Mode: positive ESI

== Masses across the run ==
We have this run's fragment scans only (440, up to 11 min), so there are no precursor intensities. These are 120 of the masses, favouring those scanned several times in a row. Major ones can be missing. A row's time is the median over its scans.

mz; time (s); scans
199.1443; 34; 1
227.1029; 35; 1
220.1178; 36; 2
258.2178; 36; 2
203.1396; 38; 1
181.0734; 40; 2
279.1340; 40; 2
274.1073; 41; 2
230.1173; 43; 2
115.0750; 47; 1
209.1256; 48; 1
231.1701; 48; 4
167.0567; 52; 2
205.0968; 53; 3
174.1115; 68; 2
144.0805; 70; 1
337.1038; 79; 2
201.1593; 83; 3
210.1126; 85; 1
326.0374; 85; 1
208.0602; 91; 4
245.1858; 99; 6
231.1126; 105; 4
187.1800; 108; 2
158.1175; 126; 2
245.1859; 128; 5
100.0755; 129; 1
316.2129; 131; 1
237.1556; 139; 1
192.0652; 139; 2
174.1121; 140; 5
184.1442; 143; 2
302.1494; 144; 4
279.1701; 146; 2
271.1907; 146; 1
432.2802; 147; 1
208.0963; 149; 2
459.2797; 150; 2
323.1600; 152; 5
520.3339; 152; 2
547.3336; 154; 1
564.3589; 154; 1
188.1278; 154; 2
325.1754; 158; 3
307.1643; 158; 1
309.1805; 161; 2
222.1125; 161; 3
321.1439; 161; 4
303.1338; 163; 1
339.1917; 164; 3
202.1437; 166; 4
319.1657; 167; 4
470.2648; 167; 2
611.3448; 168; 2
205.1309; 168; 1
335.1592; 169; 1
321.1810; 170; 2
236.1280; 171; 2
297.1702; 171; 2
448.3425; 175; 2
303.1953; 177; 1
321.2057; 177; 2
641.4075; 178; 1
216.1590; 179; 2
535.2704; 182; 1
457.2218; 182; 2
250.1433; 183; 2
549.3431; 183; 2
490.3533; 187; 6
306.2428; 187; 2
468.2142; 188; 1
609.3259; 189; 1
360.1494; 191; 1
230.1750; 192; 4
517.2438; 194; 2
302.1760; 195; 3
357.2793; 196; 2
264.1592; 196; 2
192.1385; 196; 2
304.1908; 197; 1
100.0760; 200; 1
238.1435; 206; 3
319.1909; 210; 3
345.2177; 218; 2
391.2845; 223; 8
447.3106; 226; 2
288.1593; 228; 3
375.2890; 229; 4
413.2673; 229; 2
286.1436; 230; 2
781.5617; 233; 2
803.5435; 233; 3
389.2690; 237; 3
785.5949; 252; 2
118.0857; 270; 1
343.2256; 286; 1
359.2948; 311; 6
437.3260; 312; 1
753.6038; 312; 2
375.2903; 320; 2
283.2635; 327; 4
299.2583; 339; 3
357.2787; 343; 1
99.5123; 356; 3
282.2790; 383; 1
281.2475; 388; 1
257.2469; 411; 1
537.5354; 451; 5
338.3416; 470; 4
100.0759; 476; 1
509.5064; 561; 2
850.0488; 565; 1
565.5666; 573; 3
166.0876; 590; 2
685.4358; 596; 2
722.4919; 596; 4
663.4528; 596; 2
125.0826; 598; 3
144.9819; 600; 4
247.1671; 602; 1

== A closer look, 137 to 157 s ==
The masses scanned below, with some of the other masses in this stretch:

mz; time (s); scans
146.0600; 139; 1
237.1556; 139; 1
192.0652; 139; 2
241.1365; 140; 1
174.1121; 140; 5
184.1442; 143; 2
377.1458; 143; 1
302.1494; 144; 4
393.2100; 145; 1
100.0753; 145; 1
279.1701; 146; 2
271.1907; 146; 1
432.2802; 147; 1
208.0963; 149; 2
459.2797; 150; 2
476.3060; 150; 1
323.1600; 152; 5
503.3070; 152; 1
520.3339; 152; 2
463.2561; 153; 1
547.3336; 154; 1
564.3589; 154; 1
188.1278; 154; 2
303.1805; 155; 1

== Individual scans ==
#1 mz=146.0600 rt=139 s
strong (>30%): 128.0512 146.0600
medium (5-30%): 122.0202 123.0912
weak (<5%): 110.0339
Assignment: Composition C9H8NO+; not identified further. Possibly formed in the source.

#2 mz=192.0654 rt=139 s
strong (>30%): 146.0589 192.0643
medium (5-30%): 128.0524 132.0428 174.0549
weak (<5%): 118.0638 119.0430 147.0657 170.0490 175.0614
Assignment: Likely (2-oxo-2,3-dihydro-1H-indol-3-yl)acetic acid, O=C(O)CC1C(O)=Nc2ccccc21 (C10H9NO3, [M+H]+). (p = 0.73). Class: Indoles and derivatives. This scan alone may not settle the call.
Candidates for C10H9NO3 [M+H]+, with the chance of each:
- (2-oxo-2,3-dihydro-1H-indol-3-yl)acetic acid, O=C(O)CC1C(O)=Nc2ccccc21 (73%)
- 4-hydroxy-1,2-dihydroquinoline-2-carboxylic acid, O=C(O)C1C=C(O)c2ccccc2N1 (3%)
- not listed (24%)

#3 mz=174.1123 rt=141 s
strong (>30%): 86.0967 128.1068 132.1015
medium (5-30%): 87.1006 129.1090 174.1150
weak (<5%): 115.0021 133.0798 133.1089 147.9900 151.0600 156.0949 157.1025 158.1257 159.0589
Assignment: Putatively N-acetyl-l-leucine (C8H15NO3, [M+H]+): CC(=O)NC(CC(C)C)C(=O)O A positional isomer or stereoisomer could give the same spectrum. (Carboxylic acids and derivatives)

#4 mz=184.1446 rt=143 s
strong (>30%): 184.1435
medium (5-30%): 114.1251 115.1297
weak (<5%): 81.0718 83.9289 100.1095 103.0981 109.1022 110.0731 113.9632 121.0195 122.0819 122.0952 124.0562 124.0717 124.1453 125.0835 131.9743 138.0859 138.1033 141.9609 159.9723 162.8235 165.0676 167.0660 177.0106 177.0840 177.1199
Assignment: Tentative composition C9H18N3O+. This scan alone may not settle the call.

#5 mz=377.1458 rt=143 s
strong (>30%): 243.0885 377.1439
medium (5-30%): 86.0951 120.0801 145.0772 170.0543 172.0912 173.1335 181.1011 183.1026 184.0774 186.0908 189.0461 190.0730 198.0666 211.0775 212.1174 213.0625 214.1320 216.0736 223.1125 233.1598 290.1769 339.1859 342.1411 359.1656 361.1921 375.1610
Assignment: Tentatively Riboflavin, Cc1cc2nc3c(=O)[nH]c(=O)nc-3n(CC(O)C(O)C(O)CO)c2cc1C (C17H20N4O6, [M+H]+). (p = 0.58). Class: Pteridines and derivatives.
Candidates for C17H20N4O6 [M+H]+, with the chance of each:
- Riboflavin, Cc1cc2nc3c(=O)[nH]c(=O)nc-3n(CC(O)C(O)C(O)CO)c2cc1C (58%)
- Cc1ccc2c(nc3c(=O)[nH]c(=O)nc-3n2CC(O)C(O)C(O)CO)c1C (15%)
- Cc1ccc2nc3c(=O)[nH]c(=O)nc-3n(CC(O)C(O)C(O)CO)c2c1C (3%)
- not listed (24%)

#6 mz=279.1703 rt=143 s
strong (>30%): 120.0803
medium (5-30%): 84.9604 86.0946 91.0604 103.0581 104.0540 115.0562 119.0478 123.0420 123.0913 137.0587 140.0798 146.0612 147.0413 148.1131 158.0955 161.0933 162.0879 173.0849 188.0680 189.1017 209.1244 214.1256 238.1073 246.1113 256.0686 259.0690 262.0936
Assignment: C15H23N2O3+; most likely C15H22N2O3 as [M+H]+. No structure assigned. (p = 0.84) Class: Carboxylic acids and derivatives.

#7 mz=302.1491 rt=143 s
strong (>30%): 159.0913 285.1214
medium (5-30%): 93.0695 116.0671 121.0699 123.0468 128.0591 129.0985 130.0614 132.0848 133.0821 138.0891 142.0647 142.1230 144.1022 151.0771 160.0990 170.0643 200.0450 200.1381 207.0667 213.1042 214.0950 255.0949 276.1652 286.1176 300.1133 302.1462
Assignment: Tentatively trp-pro, NC(Cc1c[nH]c2ccccc12)C(=O)N1CCCC1C(=O)O or a related isomer (C16H19N3O3, [M+H]+). (p = 0.59). Class: Carboxylic acids and derivatives.
Candidates for C16H19N3O3 [M+H]+, with the chance of each:
- trp-pro, NC(Cc1c[nH]c2ccccc12)C(=O)N1CCCC1C(=O)O (47%)
- NC(Cc1cc2ccccc2[nH]1)C(=O)N1CCCC1C(=O)O (4%)
- COC(=O)C1(NC(=O)C(N)Cc2c[nH]c3ccccc23)CC1 (4%)
- not listed (45%)

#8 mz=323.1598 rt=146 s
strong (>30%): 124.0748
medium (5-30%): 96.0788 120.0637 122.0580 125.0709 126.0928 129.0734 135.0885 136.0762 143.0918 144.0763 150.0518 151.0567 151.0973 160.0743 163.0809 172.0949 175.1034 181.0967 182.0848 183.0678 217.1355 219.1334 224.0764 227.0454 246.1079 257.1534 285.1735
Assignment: Tentative composition C16H23N2O5+. (p = 0.64).
Candidates for C16H22N2O5 [M+H]+, with the chance of each:
- CNC(=O)c1ccc(OC)c(NC(=O)CC(C)(C)CC(=O)O)c1 (10%)
- not listed (90%)

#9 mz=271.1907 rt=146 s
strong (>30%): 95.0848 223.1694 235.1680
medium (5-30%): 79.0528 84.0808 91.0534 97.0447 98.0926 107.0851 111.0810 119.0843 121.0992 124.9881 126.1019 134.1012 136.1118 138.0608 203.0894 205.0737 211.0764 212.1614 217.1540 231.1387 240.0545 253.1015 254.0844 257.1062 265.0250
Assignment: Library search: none. No confident formula. Neutral losses: 2 H2O to 235.1680. Low-mass fragments fit 136.1118 C9H14N+, 126.1019 C6H12N3+, 111.0810 C7H11O+, 107.0851 C8H11+, 95.0848 C7H11+.

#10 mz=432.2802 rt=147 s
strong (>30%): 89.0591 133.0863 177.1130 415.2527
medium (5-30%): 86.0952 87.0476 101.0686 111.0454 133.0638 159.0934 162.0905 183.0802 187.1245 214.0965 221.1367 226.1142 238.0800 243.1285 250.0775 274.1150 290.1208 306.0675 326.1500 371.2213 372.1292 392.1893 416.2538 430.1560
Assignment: Tentative composition C18H42NO10+. (p = 0.54)

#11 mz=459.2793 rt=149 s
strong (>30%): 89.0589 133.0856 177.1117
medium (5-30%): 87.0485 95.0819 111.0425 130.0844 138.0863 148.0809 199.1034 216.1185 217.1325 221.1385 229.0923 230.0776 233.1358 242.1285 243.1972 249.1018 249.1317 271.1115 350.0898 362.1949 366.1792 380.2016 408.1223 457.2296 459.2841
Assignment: Likely decaethylene glycol, OCCOCCOCCOCCOCCOCCOCCOCCOCCOCCO (C20H42O11, [M+H]+). (p = 0.81). Class: Organooxygen compounds.
Candidates for C20H42O11 [M+H]+, with the chance of each:
- decaethylene glycol, OCCOCCOCCOCCOCCOCCOCCOCCOCCOCCO (81%)
- not listed (19%)

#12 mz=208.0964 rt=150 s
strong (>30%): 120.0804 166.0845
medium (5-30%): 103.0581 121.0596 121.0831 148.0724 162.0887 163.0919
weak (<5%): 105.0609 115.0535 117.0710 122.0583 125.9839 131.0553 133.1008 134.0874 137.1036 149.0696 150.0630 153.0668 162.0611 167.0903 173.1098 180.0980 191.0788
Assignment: Composition C11H14NO3+; not identified further. This scan alone may not settle the call.

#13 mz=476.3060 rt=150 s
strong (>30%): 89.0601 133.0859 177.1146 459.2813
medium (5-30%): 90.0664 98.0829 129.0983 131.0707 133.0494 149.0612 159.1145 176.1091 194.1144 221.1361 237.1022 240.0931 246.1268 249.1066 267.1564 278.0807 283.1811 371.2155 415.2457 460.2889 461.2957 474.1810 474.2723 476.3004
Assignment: Appears at about the same time as scan 11, and together they fit one molecule, C20H42O11, as [M+H]+ there and [M+NH4]+ here. The ion is then C20H46NO11+.

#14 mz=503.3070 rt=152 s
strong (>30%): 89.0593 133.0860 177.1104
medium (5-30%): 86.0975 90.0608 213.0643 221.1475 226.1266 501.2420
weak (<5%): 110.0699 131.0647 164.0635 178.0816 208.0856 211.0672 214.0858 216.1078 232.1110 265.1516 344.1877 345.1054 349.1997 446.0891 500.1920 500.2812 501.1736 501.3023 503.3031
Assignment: Likely undecaethylene glycol, OCCOCCOCCOCCOCCOCCOCCOCCOCCOCCOCCO (C22H46O12, [M+H]+). (p = 0.85). Class: Organooxygen compounds.
Candidates for C22H46O12 [M+H]+, with the chance of each:
- undecaethylene glycol, OCCOCCOCCOCCOCCOCCOCCOCCOCCOCCOCCO (85%)
- not listed (15%)

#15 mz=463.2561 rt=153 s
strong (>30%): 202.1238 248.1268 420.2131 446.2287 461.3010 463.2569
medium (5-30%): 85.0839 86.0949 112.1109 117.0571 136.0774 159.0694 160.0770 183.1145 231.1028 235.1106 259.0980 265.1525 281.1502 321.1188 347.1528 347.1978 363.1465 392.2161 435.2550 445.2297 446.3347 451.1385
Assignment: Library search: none. No confident formula. Neutral losses: NH3 to 446.2287. Low-mass fragments fit 112.1109 C7H14N+.

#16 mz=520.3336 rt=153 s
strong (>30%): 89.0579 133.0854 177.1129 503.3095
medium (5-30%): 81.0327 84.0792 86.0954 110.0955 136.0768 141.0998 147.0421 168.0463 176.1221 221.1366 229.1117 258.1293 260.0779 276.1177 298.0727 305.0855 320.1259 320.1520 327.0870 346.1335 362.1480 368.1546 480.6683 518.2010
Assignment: Elutes with scan 14, and together they fit one molecule, C22H46O12, as [M+H]+ there and [M+NH4]+ here. The ion is then C22H50NO12+.

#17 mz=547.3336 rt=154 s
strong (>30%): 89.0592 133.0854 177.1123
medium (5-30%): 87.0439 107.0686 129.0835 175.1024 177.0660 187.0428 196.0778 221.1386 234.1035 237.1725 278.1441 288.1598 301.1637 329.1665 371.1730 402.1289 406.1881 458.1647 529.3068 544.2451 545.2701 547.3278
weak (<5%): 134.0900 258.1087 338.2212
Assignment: Likely dodecaethylene glycol, OCCOCCOCCOCCOCCOCCOCCOCCOCCOCCOCCOCCO (C24H50O13, [M+H]+). (p = 0.81). Class: Organooxygen compounds.
Candidates for C24H50O13 [M+H]+, with the chance of each:
- dodecaethylene glycol, OCCOCCOCCOCCOCCOCCOCCOCCOCCOCCOCCOCCO (81%)
- OCCOCCOCCOCCOCCOCCCCOCCOCCOCCOCCOCCOO (6%)
- not listed (13%)

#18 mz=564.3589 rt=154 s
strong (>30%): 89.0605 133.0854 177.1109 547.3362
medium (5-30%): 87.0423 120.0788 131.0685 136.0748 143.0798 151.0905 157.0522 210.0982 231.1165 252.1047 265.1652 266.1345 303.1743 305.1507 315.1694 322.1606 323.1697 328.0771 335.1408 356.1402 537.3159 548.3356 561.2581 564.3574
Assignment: Elutes with scan 17, and the two masses fit one molecule, C24H50O13, as [M+H]+ there and [M+NH4]+ here. So this ion is probably C24H54NO13+.

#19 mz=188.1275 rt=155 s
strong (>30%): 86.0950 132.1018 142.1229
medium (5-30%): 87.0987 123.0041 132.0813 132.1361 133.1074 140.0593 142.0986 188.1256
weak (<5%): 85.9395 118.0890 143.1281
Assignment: C9H18NO3+; most likely C9H17NO3 as [M+H]+. No structure assigned. (p = 0.90) Class: Carboxylic acids and derivatives. This scan alone may not settle the call.

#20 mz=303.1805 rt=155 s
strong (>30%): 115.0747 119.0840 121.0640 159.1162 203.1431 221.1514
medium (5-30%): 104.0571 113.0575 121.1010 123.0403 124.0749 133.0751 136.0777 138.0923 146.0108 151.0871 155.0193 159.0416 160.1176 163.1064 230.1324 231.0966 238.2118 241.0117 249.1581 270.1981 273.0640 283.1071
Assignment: Tentative composition C15H27O6+.

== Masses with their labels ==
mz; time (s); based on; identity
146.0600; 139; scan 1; probably C9H8NO+
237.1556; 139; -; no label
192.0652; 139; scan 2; likely (2-oxo-2,3-dihydro-1H-indol-3-yl)acetic acid, C10H9NO3 [M+H]+
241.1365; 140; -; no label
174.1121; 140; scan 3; putatively N-acetyl-l-leucine or an isomer, C8H15NO3 [M+H]+
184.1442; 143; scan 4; tentatively C9H18N3O+
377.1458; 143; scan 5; tentatively Riboflavin, C17H20N4O6 [M+H]+
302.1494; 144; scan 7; tentatively trp-pro or an isomer, C16H19N3O3 [M+H]+
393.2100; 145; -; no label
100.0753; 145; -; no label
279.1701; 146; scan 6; probably C15H22N2O3 [M+H]+
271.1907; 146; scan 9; no label
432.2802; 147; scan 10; tentatively C18H42NO10+
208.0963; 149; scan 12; probably C11H14NO3+
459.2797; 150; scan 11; likely decaethylene glycol, C20H42O11 [M+H]+, usually a lab contaminant
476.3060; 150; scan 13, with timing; probably [M+NH4]+ of the molecule that gives 459.2797 (likely decaethylene glycol), usually a lab contaminant
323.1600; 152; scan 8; tentatively C16H23N2O5+
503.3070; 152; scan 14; likely undecaethylene glycol, C22H46O12 [M+H]+, usually a lab contaminant
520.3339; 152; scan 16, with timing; probably [M+NH4]+ of the molecule that gives 503.3070 (likely undecaethylene glycol), usually a lab contaminant
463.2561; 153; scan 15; no label
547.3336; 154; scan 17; likely dodecaethylene glycol, C24H50O13 [M+H]+, usually a lab contaminant
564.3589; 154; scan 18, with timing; probably [M+NH4]+ of the molecule that gives 547.3336 (likely dodecaethylene glycol), usually a lab contaminant
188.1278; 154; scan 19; probably C9H17NO3 [M+H]+
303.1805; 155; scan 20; tentatively C15H27O6+

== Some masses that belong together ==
- At 150 s, 2 masses probably come from one molecule, likely decaethylene glycol (C20H42O11), usually a lab contaminant: 459.2797 [M+H]+ and 476.3060 [M+NH4]+.
- At 152 s, 2 masses probably come from one molecule, likely undecaethylene glycol (C22H46O12), usually a lab contaminant: 503.3070 [M+H]+ and 520.3339 [M+NH4]+.
- At 154 s, 2 masses probably come from one molecule, likely dodecaethylene glycol (C24H50O13), usually a lab contaminant: 547.3336 [M+H]+ and 564.3589 [M+NH4]+.